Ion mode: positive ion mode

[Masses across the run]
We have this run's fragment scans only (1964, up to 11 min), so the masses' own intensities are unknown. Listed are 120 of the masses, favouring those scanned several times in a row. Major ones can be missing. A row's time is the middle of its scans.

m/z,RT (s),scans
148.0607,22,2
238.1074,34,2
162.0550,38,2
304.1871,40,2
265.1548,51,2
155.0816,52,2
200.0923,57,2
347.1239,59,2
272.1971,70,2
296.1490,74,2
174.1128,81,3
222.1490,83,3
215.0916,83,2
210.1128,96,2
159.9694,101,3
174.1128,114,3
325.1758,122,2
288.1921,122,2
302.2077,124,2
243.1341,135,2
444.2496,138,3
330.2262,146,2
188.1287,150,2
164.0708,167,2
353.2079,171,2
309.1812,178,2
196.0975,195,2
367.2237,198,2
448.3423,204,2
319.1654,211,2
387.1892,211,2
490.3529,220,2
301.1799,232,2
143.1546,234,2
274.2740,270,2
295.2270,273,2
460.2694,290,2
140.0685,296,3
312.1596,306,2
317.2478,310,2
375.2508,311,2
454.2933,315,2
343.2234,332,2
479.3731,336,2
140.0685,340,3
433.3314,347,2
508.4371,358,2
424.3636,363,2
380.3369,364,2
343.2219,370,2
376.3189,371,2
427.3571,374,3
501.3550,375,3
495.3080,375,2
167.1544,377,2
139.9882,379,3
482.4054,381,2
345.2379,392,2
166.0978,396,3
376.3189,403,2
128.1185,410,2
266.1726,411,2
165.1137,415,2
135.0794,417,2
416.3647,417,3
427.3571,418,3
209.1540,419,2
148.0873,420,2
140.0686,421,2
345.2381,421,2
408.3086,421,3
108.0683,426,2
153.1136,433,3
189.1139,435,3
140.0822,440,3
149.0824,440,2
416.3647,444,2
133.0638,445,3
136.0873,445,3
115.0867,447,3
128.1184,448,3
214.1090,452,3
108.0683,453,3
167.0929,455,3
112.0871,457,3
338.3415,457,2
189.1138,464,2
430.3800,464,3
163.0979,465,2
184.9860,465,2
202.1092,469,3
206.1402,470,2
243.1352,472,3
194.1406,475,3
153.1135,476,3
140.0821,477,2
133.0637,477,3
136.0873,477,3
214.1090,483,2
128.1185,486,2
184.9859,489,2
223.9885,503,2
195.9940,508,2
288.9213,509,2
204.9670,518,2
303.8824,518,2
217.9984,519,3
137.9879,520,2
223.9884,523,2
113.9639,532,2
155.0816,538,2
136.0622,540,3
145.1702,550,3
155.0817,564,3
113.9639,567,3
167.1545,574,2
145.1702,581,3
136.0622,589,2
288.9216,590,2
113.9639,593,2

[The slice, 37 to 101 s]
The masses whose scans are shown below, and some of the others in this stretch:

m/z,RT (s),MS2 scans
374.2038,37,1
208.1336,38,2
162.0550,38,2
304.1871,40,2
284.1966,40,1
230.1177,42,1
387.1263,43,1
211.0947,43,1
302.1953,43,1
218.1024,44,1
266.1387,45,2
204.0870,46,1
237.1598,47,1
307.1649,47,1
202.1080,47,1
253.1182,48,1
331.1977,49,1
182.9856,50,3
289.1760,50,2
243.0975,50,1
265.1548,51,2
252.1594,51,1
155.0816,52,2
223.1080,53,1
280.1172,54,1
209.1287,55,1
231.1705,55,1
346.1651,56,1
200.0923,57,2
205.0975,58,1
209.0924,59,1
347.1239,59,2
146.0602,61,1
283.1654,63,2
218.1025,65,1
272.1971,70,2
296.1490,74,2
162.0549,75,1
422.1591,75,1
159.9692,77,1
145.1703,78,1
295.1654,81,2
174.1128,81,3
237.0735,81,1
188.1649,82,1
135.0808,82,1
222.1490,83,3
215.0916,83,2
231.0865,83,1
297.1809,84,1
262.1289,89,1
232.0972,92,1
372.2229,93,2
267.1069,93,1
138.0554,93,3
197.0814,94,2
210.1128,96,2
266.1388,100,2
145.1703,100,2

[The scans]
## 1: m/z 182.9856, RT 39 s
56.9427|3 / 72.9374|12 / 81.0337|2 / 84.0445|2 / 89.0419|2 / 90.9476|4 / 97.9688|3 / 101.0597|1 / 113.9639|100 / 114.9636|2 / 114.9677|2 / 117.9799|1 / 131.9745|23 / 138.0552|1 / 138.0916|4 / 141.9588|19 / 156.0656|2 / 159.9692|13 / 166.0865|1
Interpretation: Likely inorganic or metal-containing ion.

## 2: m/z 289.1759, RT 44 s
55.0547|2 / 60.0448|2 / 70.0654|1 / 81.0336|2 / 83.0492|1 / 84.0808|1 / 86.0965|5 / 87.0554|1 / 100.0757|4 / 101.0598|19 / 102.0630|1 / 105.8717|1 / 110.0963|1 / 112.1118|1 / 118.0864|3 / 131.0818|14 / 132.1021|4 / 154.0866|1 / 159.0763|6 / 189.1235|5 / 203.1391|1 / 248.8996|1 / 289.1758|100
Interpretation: Ion formula C13H25N2O5+; adduct and structure open.
Peak assignments: 55.0547: C4H7+; 60.0448: C2H6NO+; 81.0336: C5H5O+; 83.0492: C5H7O+; 86.0965: C5H12N+; 87.0554: C3H7N2O+; 100.0757: C5H10NO+; 101.0598: C5H9O2+; 118.0864: C5H12NO2+; 131.0818: C5H11N2O2+; 132.1021: C6H14NO2+; 159.0763: C6H11N2O3+; 189.1235: C8H17N2O3+; 203.1391: C9H19N2O3+ (loss of C4H6O2); 289.1758: precursor

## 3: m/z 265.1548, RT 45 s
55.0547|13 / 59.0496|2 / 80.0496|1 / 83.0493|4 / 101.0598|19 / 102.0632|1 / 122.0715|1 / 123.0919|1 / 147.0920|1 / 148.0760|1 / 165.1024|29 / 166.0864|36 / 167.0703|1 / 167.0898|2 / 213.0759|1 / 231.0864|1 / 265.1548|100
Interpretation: Ion formula C14H21N2O3+; adduct and structure open.
Peak assignments: 55.0547: C4H7+; 59.0496: C3H7O+; 83.0493: C5H7O+; 101.0598: C5H9O2+; 165.1024: C9H13N2O+; 166.0864: C9H12NO2+ (loss of C5H9NO); 265.1548: precursor

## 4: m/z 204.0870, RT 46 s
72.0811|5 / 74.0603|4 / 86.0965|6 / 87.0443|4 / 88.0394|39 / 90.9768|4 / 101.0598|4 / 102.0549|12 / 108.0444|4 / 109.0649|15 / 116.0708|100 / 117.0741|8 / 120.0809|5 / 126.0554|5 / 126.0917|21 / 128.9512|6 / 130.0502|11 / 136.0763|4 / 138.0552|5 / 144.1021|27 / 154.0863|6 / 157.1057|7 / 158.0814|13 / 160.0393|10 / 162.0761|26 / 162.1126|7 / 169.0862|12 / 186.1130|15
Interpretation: C8H14NO5+; most likely C8H13NO5 as [M+H]+. No structure assigned. Likely class: Carboxylic acids and derivatives.
Peak assignments: 72.0811: C4H10N+; 74.0603: C3H8NO+; 86.0965: C5H12N+; 88.0394: C3H6NO2+; 102.0549: C4H8NO2+; 108.0444: C6H6NO+; 109.0649: C7H9O+ (loss of CH5NO4); 116.0708: C5H10NO2+ (loss of C3H4O3); 126.0554: C6H8NO2+ (loss of C2H6O3); 126.0917: C7H12NO+ (loss of CH2O4); 130.0502: C5H8NO3+ (loss of C3H6O2); 138.0552: C7H8NO2+; 158.0814: C7H12NO3+ (loss of CH2O2); 162.0761: C6H12NO4+ (loss of C2H2O)

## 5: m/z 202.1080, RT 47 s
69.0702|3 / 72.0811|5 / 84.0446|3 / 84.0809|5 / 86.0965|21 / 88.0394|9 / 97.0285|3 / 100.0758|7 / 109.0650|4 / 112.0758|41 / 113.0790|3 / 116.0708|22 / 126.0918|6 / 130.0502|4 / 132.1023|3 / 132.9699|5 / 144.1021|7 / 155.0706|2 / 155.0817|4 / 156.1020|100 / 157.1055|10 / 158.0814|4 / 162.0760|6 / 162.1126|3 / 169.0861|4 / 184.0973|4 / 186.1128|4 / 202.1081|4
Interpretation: Ion formula C9H16NO4+; adduct and structure open. Likely class: Carboxylic acids and derivatives.
Peak assignments: 72.0811: C4H10N+; 84.0809: C5H10N+; 86.0965: C5H12N+; 88.0394: C3H6NO2+; 100.0758: C5H10NO+; 112.0758: C6H10NO+ (loss of C3H6O3); 116.0708: C5H10NO2+ (loss of C4H6O2); 126.0918: C7H12NO+ (loss of C2H4O3); 130.0502: C5H8NO3+ (loss of C4H8O); 144.1021: C7H14NO2+ (loss of C2H2O2); 156.1020: C8H14NO2+ (loss of CH2O2); 162.0760: C6H12NO4+ (loss of C3H4); 184.0973: C9H14NO3+ (loss of H2O); 202.1081: precursor

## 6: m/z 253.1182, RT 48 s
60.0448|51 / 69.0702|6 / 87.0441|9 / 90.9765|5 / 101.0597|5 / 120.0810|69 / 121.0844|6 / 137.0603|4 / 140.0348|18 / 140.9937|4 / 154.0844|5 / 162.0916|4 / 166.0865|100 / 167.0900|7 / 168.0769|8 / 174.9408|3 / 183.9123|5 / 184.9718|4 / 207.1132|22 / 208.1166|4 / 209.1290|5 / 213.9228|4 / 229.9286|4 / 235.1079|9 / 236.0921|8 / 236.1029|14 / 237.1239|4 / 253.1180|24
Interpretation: Level 3: C12H16N2O4 | [M+H]+ | Ser-phe or isomer | NC(CO)C(=O)NC(Cc1ccccc1)C(=O)O. Belongs to Carboxylic acids and derivatives.
Peak assignments: 60.0448: C2H6NO+; 69.0702: C5H9+; 120.0810: C8H10N+; 162.0916: C10H12NO+ (loss of C2H5NO3); 166.0865: C9H12NO2+ (loss of C3H5NO2); 207.1132: C11H15N2O2+ (loss of CH2O2); 235.1079: C12H15N2O3+ (loss of H2O); 253.1180: precursor

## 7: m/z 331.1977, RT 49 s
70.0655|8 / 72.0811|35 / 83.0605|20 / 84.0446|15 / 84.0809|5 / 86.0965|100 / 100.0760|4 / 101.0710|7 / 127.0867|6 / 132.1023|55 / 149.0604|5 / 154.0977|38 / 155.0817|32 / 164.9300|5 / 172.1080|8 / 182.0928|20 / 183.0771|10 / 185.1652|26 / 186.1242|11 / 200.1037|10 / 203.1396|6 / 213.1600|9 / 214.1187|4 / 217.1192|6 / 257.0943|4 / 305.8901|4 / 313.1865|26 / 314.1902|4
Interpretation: C14H27N4O5+; most likely C14H26N4O5 as [M+H]+. No structure assigned.
Peak assignments: 70.0655: C4H8N+; 72.0811: C4H10N+; 83.0605: C4H7N2+; 84.0446: C4H6NO+; 84.0809: C5H10N+; 86.0965: C5H12N+; 100.0760: C5H10NO+; 101.0710: C4H9N2O+; 127.0867: C6H11N2O+; 132.1023: C6H14NO2+; 149.0604: C9H9O2+; 154.0977: C7H12N3O+; 155.0817: C7H11N2O2+; 172.1080: C7H14N3O2+; 182.0928: C8H12N3O2+; 183.0771: C8H11N2O3+; 185.1652: C10H21N2O+; 186.1242: C8H16N3O2+; 200.1037: C8H14N3O3+; 203.1396: C9H19N2O3+; 213.1600: C11H21N2O2+; 214.1187: C9H16N3O3+; 217.1192: C9H17N2O4+

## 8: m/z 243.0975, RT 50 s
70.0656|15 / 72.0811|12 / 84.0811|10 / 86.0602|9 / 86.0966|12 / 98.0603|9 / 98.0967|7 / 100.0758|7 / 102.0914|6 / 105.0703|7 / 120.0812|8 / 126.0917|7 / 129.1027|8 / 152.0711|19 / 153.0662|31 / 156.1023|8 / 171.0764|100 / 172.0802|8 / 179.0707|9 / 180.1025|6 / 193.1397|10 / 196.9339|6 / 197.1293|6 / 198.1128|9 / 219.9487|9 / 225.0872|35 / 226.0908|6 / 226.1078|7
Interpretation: Ion formula C10H15N2O5+; adduct and structure open.
Peak assignments: 70.0656: C4H8N+; 72.0811: C4H10N+; 84.0811: C5H10N+; 86.0602: C4H8NO+; 86.0966: C5H12N+; 98.0603: C5H8NO+; 98.0967: C6H12N+; 100.0758: C5H10NO+; 102.0914: C5H12NO+; 105.0703: C8H9+; 120.0812: C8H10N+; 126.0917: C7H12NO+; 129.1027: C6H13N2O+; 152.0711: C8H10NO2+ (loss of C2H5NO3); 153.0662: C7H9N2O2+ (loss of C3H6O3); 156.1023: C8H14NO2+ (loss of C2HNO3); 171.0764: C7H11N2O3+ (loss of C3H4O2); 225.0872: C10H13N2O4+ (loss of H2O)

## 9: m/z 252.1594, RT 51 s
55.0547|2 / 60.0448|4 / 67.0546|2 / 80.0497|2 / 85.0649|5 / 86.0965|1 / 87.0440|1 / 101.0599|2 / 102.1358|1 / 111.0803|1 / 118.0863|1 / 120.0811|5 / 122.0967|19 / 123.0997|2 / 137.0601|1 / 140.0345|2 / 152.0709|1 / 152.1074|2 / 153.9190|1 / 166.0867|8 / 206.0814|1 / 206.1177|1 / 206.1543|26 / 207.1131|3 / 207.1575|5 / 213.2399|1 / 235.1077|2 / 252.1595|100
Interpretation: Ion formula C14H22NO3+; adduct and structure open.
Peak assignments: 55.0547: C4H7+; 60.0448: C2H6NO+; 67.0546: C5H7+; 80.0497: C5H6N+; 85.0649: C5H9O+; 86.0965: C5H12N+; 87.0440: C4H7O2+; 101.0599: C5H9O2+; 120.0811: C8H10N+; 122.0967: C8H12N+; 137.0601: C8H9O2+; 140.0345: C6H6NO3+; 152.0709: C8H10NO2+; 152.1074: C9H14NO+; 166.0867: C9H12NO2+ (loss of C5H10O); 206.1177: C12H16NO2+ (loss of C2H6O); 206.1543: C13H20NO+ (loss of CH2O2); 252.1595: precursor

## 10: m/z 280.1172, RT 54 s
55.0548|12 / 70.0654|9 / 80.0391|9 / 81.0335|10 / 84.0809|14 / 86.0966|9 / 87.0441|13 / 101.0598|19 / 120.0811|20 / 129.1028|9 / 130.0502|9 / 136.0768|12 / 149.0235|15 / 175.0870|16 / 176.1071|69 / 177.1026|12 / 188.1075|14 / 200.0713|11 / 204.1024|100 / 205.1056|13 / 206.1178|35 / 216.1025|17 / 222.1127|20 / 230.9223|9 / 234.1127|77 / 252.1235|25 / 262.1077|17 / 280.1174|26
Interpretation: Tentative composition C14H18NO5+.
Peak assignments: 55.0548: C4H7+; 70.0654: C4H8N+; 81.0335: C5H5O+; 84.0809: C5H10N+; 86.0966: C5H12N+; 87.0441: C4H7O2+; 101.0598: C5H9O2+; 120.0811: C8H10N+; 130.0502: C5H8NO3+; 136.0768: C8H10NO+; 149.0235: C8H5O3+; 176.1071: C11H14NO+; 188.1075: C12H14NO+ (loss of C2H4O4); 200.0713: C12H10NO2+; 204.1024: C12H14NO2+ (loss of C2H4O3); 206.1178: C12H16NO2+ (loss of C2H2O3); 216.1025: C13H14NO2+ (loss of CH2O2 + H2O); 222.1127: C12H16NO3+ (loss of C2H2O2); 234.1127: C13H16NO3+ (loss of CH2O2); 252.1235: C13H18NO4+ (loss of CO); 262.1077: C14H16NO4+ (loss of H2O); 280.1174: precursor

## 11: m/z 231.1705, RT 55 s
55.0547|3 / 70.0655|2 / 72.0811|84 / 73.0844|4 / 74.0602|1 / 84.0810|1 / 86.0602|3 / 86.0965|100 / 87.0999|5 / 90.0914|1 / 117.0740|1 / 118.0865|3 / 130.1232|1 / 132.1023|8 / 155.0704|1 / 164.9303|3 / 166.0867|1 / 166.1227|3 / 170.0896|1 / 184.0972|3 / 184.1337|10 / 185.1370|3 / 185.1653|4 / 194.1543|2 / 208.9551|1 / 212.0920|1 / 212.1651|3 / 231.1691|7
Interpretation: C11H22N2O3, [M+H]+: ValylIsoleucine or an isomer (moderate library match). CCC(C)C(NC(=O)C(N)C(C)C)C(=O)O The isomer Leucylvaline (CC(C)CC(N)C(=O)NC(C(=O)O)C(C)C) fits about as well.
Peak assignments: 55.0547: C4H7+; 70.0655: C4H8N+; 72.0811: C4H10N+; 74.0602: C3H8NO+; 84.0810: C5H10N+; 86.0965: C5H12N+; 132.1023: C6H14NO2+ (loss of C5H9NO); 185.1653: C10H21N2O+ (loss of CH2O2); 231.1691: precursor

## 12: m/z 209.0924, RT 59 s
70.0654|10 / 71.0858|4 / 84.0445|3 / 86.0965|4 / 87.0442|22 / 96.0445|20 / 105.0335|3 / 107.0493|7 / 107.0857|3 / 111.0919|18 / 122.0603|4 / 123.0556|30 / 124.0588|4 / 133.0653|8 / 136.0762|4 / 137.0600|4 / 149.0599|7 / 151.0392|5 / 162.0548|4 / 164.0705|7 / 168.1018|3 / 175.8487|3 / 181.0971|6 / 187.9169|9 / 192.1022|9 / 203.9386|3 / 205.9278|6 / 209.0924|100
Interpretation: C10H13N2O3+; most likely C10H12N2O3 as [M+H]+. No structure assigned.
Structure candidates for C10H12N2O3 [M+H]+, most likely first: Allobarbital, C=CCC1(CC=C)C(=O)NC(=O)NC1=O, p=0.26; not listed, p=0.74
Peak assignments: 70.0654: C4H8N+; 84.0445: C4H6NO+; 87.0442: C4H7O2+; 96.0445: C5H6NO+; 105.0335: C7H5O+; 107.0493: C7H7O+; 107.0857: C8H11+; 111.0919: C6H11N2+ (loss of C4H2O3); 122.0603: C7H8NO+ (loss of C3H5NO2); 123.0556: C6H7N2O+ (loss of C4H6O2); 133.0653: C9H9O+ (loss of CH4N2O2); 136.0762: C8H10NO+ (loss of C2H3NO2); 137.0600: C8H9O2+ (loss of C2H4N2O); 149.0599: C9H9O2+ (loss of CH4N2O); 151.0392: C8H7O3+ (loss of C2H6N2); 162.0548: C9H8NO2+ (loss of CH5NO); 164.0705: C9H10NO2+ (loss of CH3NO); 181.0971: C9H13N2O2+ (loss of CO); 209.0924: precursor

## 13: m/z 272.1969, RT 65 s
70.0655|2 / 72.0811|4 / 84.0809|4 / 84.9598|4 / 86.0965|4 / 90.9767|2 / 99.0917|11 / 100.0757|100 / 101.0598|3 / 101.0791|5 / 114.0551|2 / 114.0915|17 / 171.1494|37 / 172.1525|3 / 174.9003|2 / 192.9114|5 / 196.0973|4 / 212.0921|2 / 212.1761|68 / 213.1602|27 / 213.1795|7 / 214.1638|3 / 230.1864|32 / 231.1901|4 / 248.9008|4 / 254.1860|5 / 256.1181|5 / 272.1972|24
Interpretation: [M+H]+ of C13H25N3O3; best candidate, uncertain: N-[4-[3-acetamidopropyl(acetyl)amino]butyl]acetamide, CC(=O)NCCCCN(CCCNC(C)=O)C(C)=O. Likely class: Carboxylic acids and derivatives.
Structure candidates for C13H25N3O3 [M+H]+, most likely first: N-[4-[3-acetamidopropyl(acetyl)amino]butyl]acetamide, CC(=O)NCCCCN(CCCNC(C)=O)C(C)=O, p=0.55; not listed, p=0.45
Peak assignments: 84.0809: C5H10N+; 99.0917: C5H11N2+; 100.0757: C5H10NO+; 114.0915: C6H12NO+; 171.1494: C9H19N2O+; 212.1761: C11H22N3O+ (loss of C2H4O2); 213.1602: C11H21N2O2+ (loss of C2H5NO); 230.1864: C11H24N3O2+ (loss of C2H2O); 254.1860: C13H24N3O2+ (loss of H2O); 272.1972: precursor

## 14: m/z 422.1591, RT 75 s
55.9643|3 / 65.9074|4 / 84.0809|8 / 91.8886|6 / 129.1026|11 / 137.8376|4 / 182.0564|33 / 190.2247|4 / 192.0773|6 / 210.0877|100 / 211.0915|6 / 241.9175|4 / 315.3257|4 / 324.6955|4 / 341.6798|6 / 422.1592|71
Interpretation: C19H25ClN5O4+; most likely C19H24ClN5O4 as [M+H]+. No structure assigned. Likely class: Diazinanes.
Structure candidates for C19H24ClN5O4 [M+H]+, most likely first: O=c1n(CCCN2CCN(c3ccc(O)c(Cl)c3)CC2)nc2n1C=CC(O)C2O, p=0.50; not listed, p=0.50
Peak assignments: 84.0809: C5H10N+; 129.1026: C6H13N2O+; 182.0564: C7H8N3O3+; 192.0773: C9H10N3O2+; 210.0877: C9H12N3O3+; 422.1592: precursor

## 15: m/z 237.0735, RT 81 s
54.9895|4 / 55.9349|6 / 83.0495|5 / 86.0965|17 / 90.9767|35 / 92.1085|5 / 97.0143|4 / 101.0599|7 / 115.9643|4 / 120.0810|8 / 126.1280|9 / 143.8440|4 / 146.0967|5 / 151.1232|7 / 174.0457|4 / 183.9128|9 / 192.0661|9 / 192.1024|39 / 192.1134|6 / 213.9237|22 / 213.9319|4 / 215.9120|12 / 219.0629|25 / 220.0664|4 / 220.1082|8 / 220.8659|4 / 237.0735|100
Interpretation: Precursor loses H2O to 219.0629. Small ions: 101.0599 C5H9O2+, 86.0965 C5H12N+, 83.0495 C5H7O+. Often a marker: 86.0965 (leucine or isoleucine immonium); isomers are possible. No formula scored well. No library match.

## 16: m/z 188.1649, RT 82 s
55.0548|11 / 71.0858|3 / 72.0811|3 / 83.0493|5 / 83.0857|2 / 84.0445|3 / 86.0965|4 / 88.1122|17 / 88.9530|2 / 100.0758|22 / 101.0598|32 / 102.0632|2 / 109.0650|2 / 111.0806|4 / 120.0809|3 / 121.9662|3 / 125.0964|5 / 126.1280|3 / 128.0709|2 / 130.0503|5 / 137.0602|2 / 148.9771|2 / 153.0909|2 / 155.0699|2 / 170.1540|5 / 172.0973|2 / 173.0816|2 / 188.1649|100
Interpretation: C10H22NO2+; most likely C10H21NO2 as [M+H]+. No structure assigned.
Structure candidates for C10H21NO2 [M+H]+, most likely first: 5-(3-methylbutylamino)pentanoic acid, CC(C)CCNCCCCC(=O)O, p=0.06; 5-(pentylamino)pentanoic acid, CCCCCNCCCCC(=O)O, p=0.04; not listed, p=0.90
Peak assignments: 55.0548: C4H7+; 71.0858: C5H11+; 72.0811: C4H10N+; 83.0493: C5H7O+; 83.0857: C6H11+; 84.0445: C4H6NO+; 86.0965: C5H12N+; 88.1122: C5H14N+; 100.0758: C5H10NO+ (loss of C5H12O); 101.0598: C5H9O2+ (loss of C5H13N); 111.0806: C7H11O+; 125.0964: C8H13O+; 126.1280: C8H16N+ (loss of C2H6O2); 170.1540: C10H20NO+ (loss of H2O); 188.1649: precursor

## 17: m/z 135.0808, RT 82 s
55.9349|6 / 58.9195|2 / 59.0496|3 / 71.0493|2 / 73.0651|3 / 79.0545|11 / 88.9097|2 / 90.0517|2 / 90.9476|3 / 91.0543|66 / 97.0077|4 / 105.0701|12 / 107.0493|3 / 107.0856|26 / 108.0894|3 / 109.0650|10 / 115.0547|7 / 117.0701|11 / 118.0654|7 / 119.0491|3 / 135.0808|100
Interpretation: Ion formula C9H11O+; adduct and structure open.
Peak assignments: 59.0496: C3H7O+ (loss of C6H4); 79.0545: C6H7+ (loss of C3H4O); 91.0543: C7H7+ (loss of C2H4O); 105.0701: C8H9+ (loss of CH2O); 107.0493: C7H7O+ (loss of C2H4); 107.0856: C8H11+ (loss of CO); 109.0650: C7H9O+ (loss of C2H2); 117.0701: C9H9+ (loss of H2O); 119.0491: C8H7O+ (loss of CH4); 135.0808: precursor

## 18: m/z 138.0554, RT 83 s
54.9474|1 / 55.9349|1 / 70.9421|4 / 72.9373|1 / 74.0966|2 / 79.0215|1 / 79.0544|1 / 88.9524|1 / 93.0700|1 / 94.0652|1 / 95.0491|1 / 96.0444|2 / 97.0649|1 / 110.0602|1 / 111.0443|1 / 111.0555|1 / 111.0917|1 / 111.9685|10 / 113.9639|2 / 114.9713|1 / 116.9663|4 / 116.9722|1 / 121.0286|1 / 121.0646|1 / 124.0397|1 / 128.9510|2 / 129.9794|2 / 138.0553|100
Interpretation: Tentative composition C7H8NO2+.

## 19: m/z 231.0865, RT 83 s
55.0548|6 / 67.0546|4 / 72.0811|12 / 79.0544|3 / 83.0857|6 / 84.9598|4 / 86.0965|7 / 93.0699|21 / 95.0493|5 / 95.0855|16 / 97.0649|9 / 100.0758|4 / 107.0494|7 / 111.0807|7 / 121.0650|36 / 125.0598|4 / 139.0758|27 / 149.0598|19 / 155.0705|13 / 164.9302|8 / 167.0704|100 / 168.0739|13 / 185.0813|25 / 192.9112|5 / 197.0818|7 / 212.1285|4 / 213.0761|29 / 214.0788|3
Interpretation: C10H15O6+; most likely C10H14O6 as [M+H]+. No structure assigned.
Peak assignments: 55.0548: C4H7+; 83.0857: C6H11+; 93.0699: C7H9+; 95.0493: C6H7O+; 95.0855: C7H11+; 97.0649: C6H9O+; 107.0494: C7H7O+; 111.0807: C7H11O+; 121.0650: C8H9O+; 139.0758: C8H11O2+ (loss of C2H4O4); 149.0598: C9H9O2+; 155.0705: C8H11O3+ (loss of C2H4O3); 167.0704: C9H11O3+ (loss of CH2O2 + H2O); 185.0813: C9H13O4+ (loss of CH2O2); 213.0761: C10H13O5+ (loss of H2O)

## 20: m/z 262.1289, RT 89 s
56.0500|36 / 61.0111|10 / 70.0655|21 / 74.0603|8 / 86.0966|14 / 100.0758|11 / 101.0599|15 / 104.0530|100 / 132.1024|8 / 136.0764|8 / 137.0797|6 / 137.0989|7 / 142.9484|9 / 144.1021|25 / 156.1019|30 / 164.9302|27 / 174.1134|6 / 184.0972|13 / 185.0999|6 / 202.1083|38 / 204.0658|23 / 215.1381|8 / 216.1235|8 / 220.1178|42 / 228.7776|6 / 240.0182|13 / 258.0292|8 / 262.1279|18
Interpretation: Ion formula C11H20NO6+; adduct and structure open. Likely class: Carboxylic acids and derivatives.
Peak assignments: 56.0500: C3H6N+; 70.0655: C4H8N+; 74.0603: C3H8NO+; 86.0966: C5H12N+; 100.0758: C5H10NO+; 101.0599: C5H9O2+; 132.1024: C6H14NO2+; 136.0764: C8H10NO+; 144.1021: C7H14NO2+; 156.1019: C8H14NO2+; 174.1134: C8H16NO3+ (loss of C3H4O3); 184.0972: C9H14NO3+ (loss of C2H6O3); 202.1083: C9H16NO4+ (loss of C2H4O2); 216.1235: C10H18NO4+ (loss of CH2O2); 220.1178: C9H18NO5+ (loss of C2H2O); 262.1279: precursor

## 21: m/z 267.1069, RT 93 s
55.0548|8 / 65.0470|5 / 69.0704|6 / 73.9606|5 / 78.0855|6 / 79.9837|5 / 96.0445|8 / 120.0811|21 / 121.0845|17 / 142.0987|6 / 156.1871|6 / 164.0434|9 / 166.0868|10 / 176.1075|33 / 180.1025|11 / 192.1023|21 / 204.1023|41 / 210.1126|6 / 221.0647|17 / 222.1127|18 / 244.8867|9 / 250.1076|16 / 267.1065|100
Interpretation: Precursor loses C2H6O to 221.0647. Small ions: 96.0445 C5H6NO+, 69.0704 C5H9+, 55.0548 C4H7+. No formula scored well. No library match.

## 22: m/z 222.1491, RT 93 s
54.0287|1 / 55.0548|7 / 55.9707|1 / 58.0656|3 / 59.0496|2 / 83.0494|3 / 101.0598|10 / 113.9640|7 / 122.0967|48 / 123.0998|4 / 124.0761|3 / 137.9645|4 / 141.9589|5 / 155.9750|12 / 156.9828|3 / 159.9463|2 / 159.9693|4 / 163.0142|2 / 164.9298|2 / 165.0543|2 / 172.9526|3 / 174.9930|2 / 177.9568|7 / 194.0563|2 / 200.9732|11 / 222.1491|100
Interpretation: Ion formula C13H20NO2+; adduct and structure open.
Peak assignments: 55.0548: C4H7+; 58.0656: C3H8N+; 83.0494: C5H7O+; 101.0598: C5H9O2+; 122.0967: C8H12N+; 124.0761: C7H10NO+ (loss of C6H10O); 222.1491: precursor

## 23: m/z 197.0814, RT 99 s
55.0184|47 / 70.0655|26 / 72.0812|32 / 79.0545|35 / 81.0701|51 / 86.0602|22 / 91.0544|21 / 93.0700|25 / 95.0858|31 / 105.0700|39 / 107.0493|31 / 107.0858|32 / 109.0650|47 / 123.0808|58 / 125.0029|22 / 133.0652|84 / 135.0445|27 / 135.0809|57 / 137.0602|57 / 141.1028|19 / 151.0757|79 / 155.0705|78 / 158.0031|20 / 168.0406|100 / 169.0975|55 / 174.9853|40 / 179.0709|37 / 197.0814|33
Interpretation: Precursor loses C2H2O to 155.0705, CH2O2 to 151.0757, CH2O2 + H2O to 133.0652, C2H2O3 to 123.0808. Small ions: 168.0406 C6H6N3O3+, 155.0705 C8H11O3+, 151.0757 C9H11O2+, 137.0602 C8H9O2+, 135.0809 C9H11O+, 123.0808 C8H11O+, 109.0650 C7H9O+, 107.0858 C8H11+, 107.0493 C7H7O+, 105.0700 C8H9+, 95.0858 C7H11+, 93.0700 C7H9+, 91.0544 C7H7+, 86.0602 C4H8NO+, 81.0701 C6H9+, 79.0545 C6H7+. Often a marker: 91.0544 (benzyl or tropylium); isomers are possible. No formula scored well. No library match.

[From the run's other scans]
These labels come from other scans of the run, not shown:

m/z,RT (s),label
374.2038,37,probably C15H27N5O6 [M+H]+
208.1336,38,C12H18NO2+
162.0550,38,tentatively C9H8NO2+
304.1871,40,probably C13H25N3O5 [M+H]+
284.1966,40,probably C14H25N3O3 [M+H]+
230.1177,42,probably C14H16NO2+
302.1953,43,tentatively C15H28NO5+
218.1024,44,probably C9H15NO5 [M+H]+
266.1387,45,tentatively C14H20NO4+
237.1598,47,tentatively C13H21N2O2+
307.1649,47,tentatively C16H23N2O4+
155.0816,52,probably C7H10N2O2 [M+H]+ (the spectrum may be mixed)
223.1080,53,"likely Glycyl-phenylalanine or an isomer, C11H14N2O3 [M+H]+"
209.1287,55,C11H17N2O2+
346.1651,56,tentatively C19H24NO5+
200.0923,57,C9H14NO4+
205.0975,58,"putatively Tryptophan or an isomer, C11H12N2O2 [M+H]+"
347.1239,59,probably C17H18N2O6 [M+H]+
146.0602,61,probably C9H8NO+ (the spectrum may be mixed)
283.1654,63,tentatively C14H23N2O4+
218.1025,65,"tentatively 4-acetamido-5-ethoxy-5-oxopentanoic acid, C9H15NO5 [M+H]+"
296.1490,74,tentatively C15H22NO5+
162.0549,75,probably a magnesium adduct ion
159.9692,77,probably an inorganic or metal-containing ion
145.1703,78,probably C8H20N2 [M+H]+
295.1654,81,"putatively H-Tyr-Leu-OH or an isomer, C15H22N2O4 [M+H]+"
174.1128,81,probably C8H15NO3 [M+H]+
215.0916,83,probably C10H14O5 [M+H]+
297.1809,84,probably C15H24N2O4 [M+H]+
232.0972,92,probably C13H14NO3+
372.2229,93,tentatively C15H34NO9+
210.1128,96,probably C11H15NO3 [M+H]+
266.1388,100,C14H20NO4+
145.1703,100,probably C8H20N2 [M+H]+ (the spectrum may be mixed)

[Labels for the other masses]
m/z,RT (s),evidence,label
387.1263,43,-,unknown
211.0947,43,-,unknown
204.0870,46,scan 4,probably C8H13NO5 [M+H]+
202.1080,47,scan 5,C9H16NO4+
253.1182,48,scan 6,"tentatively Ser-phe or an isomer, C12H16N2O4 [M+H]+"
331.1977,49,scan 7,probably C14H26N4O5 [M+H]+
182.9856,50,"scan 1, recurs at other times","probably an inorganic or metal-containing ion (perhaps background, or a peak's tail)"
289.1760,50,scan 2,C13H25N2O5+
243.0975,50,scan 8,C10H15N2O5+
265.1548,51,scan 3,C14H21N2O3+
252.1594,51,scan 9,C14H22NO3+
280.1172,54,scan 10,tentatively C14H18NO5+
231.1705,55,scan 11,"tentatively ValylIsoleucine or an isomer, C11H22N2O3 [M+H]+"
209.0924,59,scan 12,probably C10H12N2O3 [M+H]+
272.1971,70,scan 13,"tentatively N-[4-[3-acetamidopropyl(acetyl)amino]butyl]acetamide, C13H25N3O3 [M+H]+"
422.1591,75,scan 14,probably C19H24ClN5O4 [M+H]+
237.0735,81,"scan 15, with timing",probably [M+Na]+ of the molecule that gives 215.0916 (C10H14O5)
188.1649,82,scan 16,probably C10H21NO2 [M+H]+
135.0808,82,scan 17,C9H11O+
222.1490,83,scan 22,C13H20NO2+
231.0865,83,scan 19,probably C10H14O6 [M+H]+
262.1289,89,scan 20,C11H20NO6+
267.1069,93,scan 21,unknown
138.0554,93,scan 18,tentatively C7H8NO2+
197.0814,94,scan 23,unknown

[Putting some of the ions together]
- At 83 s, 2 masses probably come from one molecule, C10H14O5: 215.0916 [M+H]+ and 237.0735 [M+Na]+.